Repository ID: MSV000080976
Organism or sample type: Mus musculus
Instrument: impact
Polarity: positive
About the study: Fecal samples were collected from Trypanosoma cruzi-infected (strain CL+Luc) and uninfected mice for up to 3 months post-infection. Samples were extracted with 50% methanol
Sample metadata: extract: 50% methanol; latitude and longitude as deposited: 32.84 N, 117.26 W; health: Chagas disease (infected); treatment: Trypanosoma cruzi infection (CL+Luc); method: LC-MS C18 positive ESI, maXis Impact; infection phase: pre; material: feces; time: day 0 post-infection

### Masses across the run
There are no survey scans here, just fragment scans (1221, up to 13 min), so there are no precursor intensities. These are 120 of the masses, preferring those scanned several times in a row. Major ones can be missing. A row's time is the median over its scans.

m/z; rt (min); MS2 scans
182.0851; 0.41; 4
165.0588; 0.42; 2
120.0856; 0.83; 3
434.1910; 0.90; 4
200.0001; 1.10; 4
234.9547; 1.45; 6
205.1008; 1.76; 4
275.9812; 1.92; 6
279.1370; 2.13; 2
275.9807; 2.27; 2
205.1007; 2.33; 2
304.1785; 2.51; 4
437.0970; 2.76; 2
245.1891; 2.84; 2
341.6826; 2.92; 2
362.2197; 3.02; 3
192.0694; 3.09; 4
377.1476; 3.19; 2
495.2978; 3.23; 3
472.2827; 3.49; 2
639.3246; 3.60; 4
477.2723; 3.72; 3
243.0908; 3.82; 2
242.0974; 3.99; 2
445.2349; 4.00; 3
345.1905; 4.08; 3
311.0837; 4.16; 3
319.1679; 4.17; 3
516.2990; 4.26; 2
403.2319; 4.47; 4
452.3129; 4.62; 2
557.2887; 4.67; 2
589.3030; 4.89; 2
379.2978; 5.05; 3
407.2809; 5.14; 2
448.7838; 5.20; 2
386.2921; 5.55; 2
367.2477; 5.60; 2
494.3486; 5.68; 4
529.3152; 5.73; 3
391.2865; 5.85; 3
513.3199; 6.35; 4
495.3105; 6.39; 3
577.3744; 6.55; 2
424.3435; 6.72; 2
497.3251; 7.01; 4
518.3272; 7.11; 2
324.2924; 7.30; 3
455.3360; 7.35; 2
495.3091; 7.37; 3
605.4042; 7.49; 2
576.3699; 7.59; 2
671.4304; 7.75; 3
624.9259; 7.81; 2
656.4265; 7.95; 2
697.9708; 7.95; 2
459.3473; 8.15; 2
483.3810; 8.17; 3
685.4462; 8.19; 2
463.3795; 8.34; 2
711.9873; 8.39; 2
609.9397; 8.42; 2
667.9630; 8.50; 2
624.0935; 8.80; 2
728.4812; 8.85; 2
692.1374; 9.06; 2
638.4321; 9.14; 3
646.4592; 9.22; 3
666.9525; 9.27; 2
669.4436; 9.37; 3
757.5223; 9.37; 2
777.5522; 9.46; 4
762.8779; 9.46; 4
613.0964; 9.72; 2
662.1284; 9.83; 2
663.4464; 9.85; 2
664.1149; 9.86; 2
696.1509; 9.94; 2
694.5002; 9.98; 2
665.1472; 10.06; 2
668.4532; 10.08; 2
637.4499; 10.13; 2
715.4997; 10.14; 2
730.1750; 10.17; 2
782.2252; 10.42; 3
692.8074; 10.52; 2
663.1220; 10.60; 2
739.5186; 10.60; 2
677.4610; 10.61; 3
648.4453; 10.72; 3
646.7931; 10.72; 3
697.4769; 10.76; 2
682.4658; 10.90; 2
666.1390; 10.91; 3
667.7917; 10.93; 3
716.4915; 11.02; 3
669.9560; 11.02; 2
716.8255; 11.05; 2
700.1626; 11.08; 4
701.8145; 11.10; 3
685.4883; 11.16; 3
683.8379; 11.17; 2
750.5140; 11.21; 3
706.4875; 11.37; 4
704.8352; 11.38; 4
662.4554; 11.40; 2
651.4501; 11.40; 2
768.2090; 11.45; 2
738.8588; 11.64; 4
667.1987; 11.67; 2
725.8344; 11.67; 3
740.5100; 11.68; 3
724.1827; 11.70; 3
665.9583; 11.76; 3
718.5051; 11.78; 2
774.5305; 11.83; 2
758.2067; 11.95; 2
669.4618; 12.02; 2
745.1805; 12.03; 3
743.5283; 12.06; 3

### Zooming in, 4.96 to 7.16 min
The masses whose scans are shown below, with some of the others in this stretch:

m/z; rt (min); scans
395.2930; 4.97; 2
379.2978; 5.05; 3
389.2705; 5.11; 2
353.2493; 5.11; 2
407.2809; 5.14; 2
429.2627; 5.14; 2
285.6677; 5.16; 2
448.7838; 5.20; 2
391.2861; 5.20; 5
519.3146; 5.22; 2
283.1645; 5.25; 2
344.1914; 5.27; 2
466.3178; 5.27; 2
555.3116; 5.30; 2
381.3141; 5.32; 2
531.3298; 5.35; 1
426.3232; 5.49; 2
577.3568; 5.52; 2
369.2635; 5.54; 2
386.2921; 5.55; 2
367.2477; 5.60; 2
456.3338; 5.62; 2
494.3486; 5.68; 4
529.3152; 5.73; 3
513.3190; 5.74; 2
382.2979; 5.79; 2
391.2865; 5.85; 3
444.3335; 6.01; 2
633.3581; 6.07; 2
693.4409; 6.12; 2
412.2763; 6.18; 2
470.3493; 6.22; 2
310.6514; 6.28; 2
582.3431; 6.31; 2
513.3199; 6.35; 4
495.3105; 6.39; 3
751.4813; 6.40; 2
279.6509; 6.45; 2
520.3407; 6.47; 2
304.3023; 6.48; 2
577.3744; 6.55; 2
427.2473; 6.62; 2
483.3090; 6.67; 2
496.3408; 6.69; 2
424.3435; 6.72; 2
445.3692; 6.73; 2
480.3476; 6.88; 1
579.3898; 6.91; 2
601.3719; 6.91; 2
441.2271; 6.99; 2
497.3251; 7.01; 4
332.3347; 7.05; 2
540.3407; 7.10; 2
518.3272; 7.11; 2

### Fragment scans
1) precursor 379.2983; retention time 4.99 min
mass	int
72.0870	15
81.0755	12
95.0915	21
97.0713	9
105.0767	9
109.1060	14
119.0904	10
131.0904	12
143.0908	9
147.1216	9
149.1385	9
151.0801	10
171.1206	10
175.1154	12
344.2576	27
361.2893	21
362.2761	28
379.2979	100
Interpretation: Ion formula probably C22H39N2O3+. A better scan would help confirm this.

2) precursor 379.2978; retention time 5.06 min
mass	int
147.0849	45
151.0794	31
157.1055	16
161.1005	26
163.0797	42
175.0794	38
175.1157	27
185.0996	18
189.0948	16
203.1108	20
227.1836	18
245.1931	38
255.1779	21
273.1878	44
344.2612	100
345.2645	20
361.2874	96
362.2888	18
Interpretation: Ion formula probably C22H39N2O3+. A better scan would help confirm this. Some main peaks are unassigned, so the spectrum may be mixed.

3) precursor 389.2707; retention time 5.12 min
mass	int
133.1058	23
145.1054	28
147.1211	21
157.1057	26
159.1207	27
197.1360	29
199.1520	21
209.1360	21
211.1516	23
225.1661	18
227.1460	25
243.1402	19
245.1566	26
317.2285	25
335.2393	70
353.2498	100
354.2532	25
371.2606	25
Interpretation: The ion is C24H37O4+. A better scan would help confirm this. Some main peaks are unassigned, so the spectrum may be mixed.

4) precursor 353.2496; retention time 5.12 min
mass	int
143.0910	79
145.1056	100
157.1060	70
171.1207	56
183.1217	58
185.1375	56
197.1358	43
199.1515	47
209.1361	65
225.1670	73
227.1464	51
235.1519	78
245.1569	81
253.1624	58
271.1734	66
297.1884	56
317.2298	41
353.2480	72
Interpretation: Ion formula probably C24H33O2+. A better scan would help confirm this. Some main peaks are unassigned, so the spectrum may be mixed.

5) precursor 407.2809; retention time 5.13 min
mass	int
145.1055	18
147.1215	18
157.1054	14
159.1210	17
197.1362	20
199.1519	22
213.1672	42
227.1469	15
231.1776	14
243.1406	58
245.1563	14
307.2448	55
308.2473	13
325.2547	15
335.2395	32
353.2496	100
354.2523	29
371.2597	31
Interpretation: The ion is C24H39O5+. A better scan would help confirm this.

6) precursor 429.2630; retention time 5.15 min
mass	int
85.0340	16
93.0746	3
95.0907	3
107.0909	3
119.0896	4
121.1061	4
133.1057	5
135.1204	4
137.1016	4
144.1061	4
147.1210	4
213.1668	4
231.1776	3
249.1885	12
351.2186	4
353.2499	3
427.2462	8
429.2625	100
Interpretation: Ion C24H38NaO5+, likely [M+Na]+ of C24H38O5; structure open.

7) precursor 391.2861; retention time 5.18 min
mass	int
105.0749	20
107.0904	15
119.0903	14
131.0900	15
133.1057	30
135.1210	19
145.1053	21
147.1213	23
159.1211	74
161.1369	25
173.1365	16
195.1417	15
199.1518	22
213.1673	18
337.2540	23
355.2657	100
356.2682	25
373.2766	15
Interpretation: The ion is C24H39O4+. A better scan would help confirm this. Some main peaks are unassigned, so the spectrum may be mixed.

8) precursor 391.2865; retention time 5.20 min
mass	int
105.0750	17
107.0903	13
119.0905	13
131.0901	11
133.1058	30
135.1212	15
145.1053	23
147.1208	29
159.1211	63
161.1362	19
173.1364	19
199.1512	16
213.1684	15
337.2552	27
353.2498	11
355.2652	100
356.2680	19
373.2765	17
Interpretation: The ion is C24H39O4+. A better scan would help confirm this. Some main peaks are unassigned, so the spectrum may be mixed.

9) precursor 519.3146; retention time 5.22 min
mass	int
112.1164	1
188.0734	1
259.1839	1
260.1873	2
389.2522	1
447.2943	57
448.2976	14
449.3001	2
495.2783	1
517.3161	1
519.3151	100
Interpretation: Ion formula probably C24H48NaO10+. Another ion of the same compound would help confirm this.
Peak assignments:
- m/z 519.3151 C24H48NaO10+ precursor
- m/z 447.2943 C21H44NaO8+ loss of C3H4O2

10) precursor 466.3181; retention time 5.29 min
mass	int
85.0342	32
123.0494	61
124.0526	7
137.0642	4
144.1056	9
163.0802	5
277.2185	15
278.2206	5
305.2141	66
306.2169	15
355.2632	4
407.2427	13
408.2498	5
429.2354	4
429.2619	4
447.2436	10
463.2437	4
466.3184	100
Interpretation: The ion is C26H44NO6+.

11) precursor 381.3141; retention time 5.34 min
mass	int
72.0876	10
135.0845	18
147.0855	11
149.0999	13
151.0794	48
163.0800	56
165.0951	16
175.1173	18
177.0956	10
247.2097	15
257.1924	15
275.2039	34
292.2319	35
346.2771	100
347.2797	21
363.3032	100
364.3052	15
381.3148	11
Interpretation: Ion formula probably C22H41N2O3+. A better scan would help confirm this. Some main peaks are unassigned, so the spectrum may be mixed.

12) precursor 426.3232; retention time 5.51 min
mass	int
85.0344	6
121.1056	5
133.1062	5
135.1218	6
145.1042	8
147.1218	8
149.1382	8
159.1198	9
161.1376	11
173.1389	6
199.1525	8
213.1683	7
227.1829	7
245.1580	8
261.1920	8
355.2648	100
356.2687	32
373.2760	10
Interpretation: [M+NH4]+ of C24H40O5; probably cholic acid, CC(CCC(=O)O)C1CCC2C3C(O)CC4CC(O)CCC4(C)C3CC(O)C12C or a near isomer. A better scan would help confirm this.
Candidates for C24H40O5 [M+NH4]+, with the chance of each:
- cholic acid, CC(CCC(=O)O)C1CCC2C3C(O)CC4CC(O)CCC4(C)C3CC(O)C12C (10%)
- 1,3,12-Trihydroxycholan-24-oic acid, CC(CCC(=O)O)C1CCC2C3CCC4CC(O)CC(O)C4(C)C3CC(O)C12C (5%)
- CC(CCC(=O)O)C1CC(O)C2C3CCC4CC(O)CCC4(C)C3C(O)CC12C (3%)
- other (82%)
Peak assignments:
- m/z 373.2760 C24H37O3+ loss of 2 H2O + NH3
- m/z 355.2648 C24H35O2+

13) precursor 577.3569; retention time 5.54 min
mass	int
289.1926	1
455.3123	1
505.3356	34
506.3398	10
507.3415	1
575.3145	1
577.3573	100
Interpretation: Ion C27H54NaO11+, likely [M+Na]+ of C27H54O11; structure open. Another ion of the same compound would help confirm this.
Peak assignments:
- m/z 577.3573 C27H54NaO11+ precursor
- m/z 505.3356 C24H50NaO9+ loss of C3H4O2

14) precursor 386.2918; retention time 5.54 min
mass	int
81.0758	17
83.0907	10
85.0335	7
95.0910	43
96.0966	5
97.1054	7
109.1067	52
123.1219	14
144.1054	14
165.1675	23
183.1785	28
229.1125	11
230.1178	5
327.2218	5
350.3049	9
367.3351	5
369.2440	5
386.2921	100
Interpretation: The ion is C21H40NO5+. A better scan would help confirm this. Some main peaks are unassigned, so the spectrum may be mixed.

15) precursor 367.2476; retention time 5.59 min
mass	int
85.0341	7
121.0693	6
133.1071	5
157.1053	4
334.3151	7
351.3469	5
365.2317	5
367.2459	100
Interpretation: Ion formula probably C19H36NaO5+. Another ion of the same compound would help confirm this.

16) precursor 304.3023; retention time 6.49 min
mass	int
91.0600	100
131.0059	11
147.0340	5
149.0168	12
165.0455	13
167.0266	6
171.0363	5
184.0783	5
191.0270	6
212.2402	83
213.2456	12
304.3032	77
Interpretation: The ion is C21H38N+. A better scan would help confirm this. Some main peaks are unassigned, so the spectrum may be mixed.

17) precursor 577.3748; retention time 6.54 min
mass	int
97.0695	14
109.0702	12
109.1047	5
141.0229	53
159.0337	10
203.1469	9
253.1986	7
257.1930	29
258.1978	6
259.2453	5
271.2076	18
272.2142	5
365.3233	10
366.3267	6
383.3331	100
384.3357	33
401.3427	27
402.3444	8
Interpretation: Ion C33H53O8+, likely [M+H]+ of C33H52O8; structure open.
Peak assignments:
- m/z 401.3427 C27H45O2+
- m/z 383.3331 C27H43O+
- m/z 365.3233 C27H41+
- m/z 271.2076 C19H27O+
- m/z 257.1930 C18H25O+

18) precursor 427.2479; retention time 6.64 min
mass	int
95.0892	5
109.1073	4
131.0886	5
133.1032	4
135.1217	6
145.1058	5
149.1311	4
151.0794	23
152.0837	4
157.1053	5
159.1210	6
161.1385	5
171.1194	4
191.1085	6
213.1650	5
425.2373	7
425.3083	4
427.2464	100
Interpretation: Ion formula probably C24H36NaO5+. A better scan would help confirm this.

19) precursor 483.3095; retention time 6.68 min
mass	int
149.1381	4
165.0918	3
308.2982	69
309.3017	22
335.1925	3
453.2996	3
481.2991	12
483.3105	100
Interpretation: The ion is C28H44NaO5+. Another ion of the same compound would help confirm this.

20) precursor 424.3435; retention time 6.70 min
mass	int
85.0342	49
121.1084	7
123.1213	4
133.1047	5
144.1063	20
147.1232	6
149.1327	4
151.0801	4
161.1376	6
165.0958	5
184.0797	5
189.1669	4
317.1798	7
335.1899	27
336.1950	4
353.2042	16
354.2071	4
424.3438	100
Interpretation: Ion formula probably C25H46NO4+. Some main peaks are unassigned, so the spectrum may be mixed.

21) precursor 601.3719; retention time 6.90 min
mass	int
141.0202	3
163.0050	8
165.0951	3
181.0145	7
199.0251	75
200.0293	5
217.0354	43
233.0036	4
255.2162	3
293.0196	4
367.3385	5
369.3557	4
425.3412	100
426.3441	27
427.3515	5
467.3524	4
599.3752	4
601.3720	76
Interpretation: Ion formula probably C33H54NaO8+. Another ion of the same compound would help confirm this.
Peak assignments:
- m/z 601.3720 C33H54NaO8+ precursor
- m/z 425.3412 C27H46NaO2+
- m/z 367.3385 C27H43+
- m/z 217.0354 C8H9O7+
- m/z 199.0251 C8H7O6+
- m/z 181.0145 C8H5O5+

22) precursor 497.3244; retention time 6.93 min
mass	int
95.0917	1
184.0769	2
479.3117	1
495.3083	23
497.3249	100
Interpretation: Ion formula probably C29H46NaO5+. A better scan would help confirm this.

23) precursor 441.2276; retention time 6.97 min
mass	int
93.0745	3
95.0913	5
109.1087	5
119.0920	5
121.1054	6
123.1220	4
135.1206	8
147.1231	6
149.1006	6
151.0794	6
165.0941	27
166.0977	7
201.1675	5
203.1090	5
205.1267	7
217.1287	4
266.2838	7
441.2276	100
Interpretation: Ion formula probably C24H34NaO6+.

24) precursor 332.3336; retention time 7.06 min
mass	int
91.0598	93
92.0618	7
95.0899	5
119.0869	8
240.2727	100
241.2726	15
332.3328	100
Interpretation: The ion is C23H42N+. A better scan would help confirm this. Some main peaks are unassigned, so the spectrum may be mixed.

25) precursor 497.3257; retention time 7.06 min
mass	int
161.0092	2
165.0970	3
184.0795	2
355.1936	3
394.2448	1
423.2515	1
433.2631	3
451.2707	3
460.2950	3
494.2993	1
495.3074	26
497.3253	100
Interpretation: Ion formula probably C29H46NaO5+. A better scan would help confirm this.

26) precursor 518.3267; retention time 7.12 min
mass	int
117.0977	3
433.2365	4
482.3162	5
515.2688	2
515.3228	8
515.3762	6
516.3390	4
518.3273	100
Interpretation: Ion formula probably C26H49NO7P+. A better scan would help confirm this.

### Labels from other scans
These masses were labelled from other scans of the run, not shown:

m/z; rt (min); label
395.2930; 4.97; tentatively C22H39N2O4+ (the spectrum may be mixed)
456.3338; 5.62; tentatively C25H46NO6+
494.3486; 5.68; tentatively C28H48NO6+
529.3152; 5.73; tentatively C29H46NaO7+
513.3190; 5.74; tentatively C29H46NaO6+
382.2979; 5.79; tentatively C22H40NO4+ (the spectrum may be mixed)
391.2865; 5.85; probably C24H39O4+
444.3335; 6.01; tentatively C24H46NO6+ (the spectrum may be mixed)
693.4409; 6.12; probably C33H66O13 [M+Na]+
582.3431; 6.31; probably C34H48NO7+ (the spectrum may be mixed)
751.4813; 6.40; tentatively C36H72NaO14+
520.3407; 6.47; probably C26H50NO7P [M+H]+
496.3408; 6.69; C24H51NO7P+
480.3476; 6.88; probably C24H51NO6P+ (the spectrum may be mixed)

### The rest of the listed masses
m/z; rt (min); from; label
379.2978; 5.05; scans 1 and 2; tentatively C22H39N2O3+
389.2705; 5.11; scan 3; probably C24H37O4+ (the spectrum may be mixed)
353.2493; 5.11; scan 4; tentatively C24H33O2+ (the spectrum may be mixed)
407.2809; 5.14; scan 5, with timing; probably [M+H]+ of the molecule that gives 429.2627 (C24H38O5)
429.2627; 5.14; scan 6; probably C24H38O5 [M+Na]+
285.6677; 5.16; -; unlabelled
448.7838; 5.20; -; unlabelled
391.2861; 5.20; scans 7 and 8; probably C24H39O4+ (the spectrum may be mixed)
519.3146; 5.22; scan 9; tentatively C24H48NaO10+
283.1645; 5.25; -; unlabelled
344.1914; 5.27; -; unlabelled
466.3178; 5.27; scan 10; probably C26H44NO6+
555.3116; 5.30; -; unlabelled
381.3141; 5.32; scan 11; tentatively C22H41N2O3+ (the spectrum may be mixed)
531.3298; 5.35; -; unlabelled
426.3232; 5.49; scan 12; likely cholic acid or an isomer, C24H40O5 [M+NH4]+
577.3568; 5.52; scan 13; probably C27H54O11 [M+Na]+
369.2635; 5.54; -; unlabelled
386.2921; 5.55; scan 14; probably C21H40NO5+ (the spectrum may be mixed)
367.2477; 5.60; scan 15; tentatively C19H36NaO5+
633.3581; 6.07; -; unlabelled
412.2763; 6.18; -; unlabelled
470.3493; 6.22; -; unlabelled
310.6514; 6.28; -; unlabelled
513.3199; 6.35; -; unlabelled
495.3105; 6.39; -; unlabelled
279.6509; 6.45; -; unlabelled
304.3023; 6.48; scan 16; probably C21H38N+ (the spectrum may be mixed)
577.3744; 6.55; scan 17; probably C33H52O8 [M+H]+
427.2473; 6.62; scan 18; tentatively C24H36NaO5+
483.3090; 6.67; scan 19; probably C28H44NaO5+
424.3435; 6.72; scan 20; tentatively C25H46NO4+ (the spectrum may be mixed)
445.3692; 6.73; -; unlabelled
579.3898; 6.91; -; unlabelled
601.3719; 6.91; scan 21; tentatively C33H54NaO8+
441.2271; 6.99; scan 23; tentatively C24H34NaO6+
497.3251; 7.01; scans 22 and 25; tentatively C29H46NaO5+
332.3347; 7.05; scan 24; probably C23H42N+ (the spectrum may be mixed)
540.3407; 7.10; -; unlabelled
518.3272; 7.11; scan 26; tentatively C26H49NO7P+

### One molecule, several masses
- At 5.14 min, 2 masses probably come from one molecule, C24H38O5: 429.2627 [M+Na]+ and 407.2809 [M+H]+.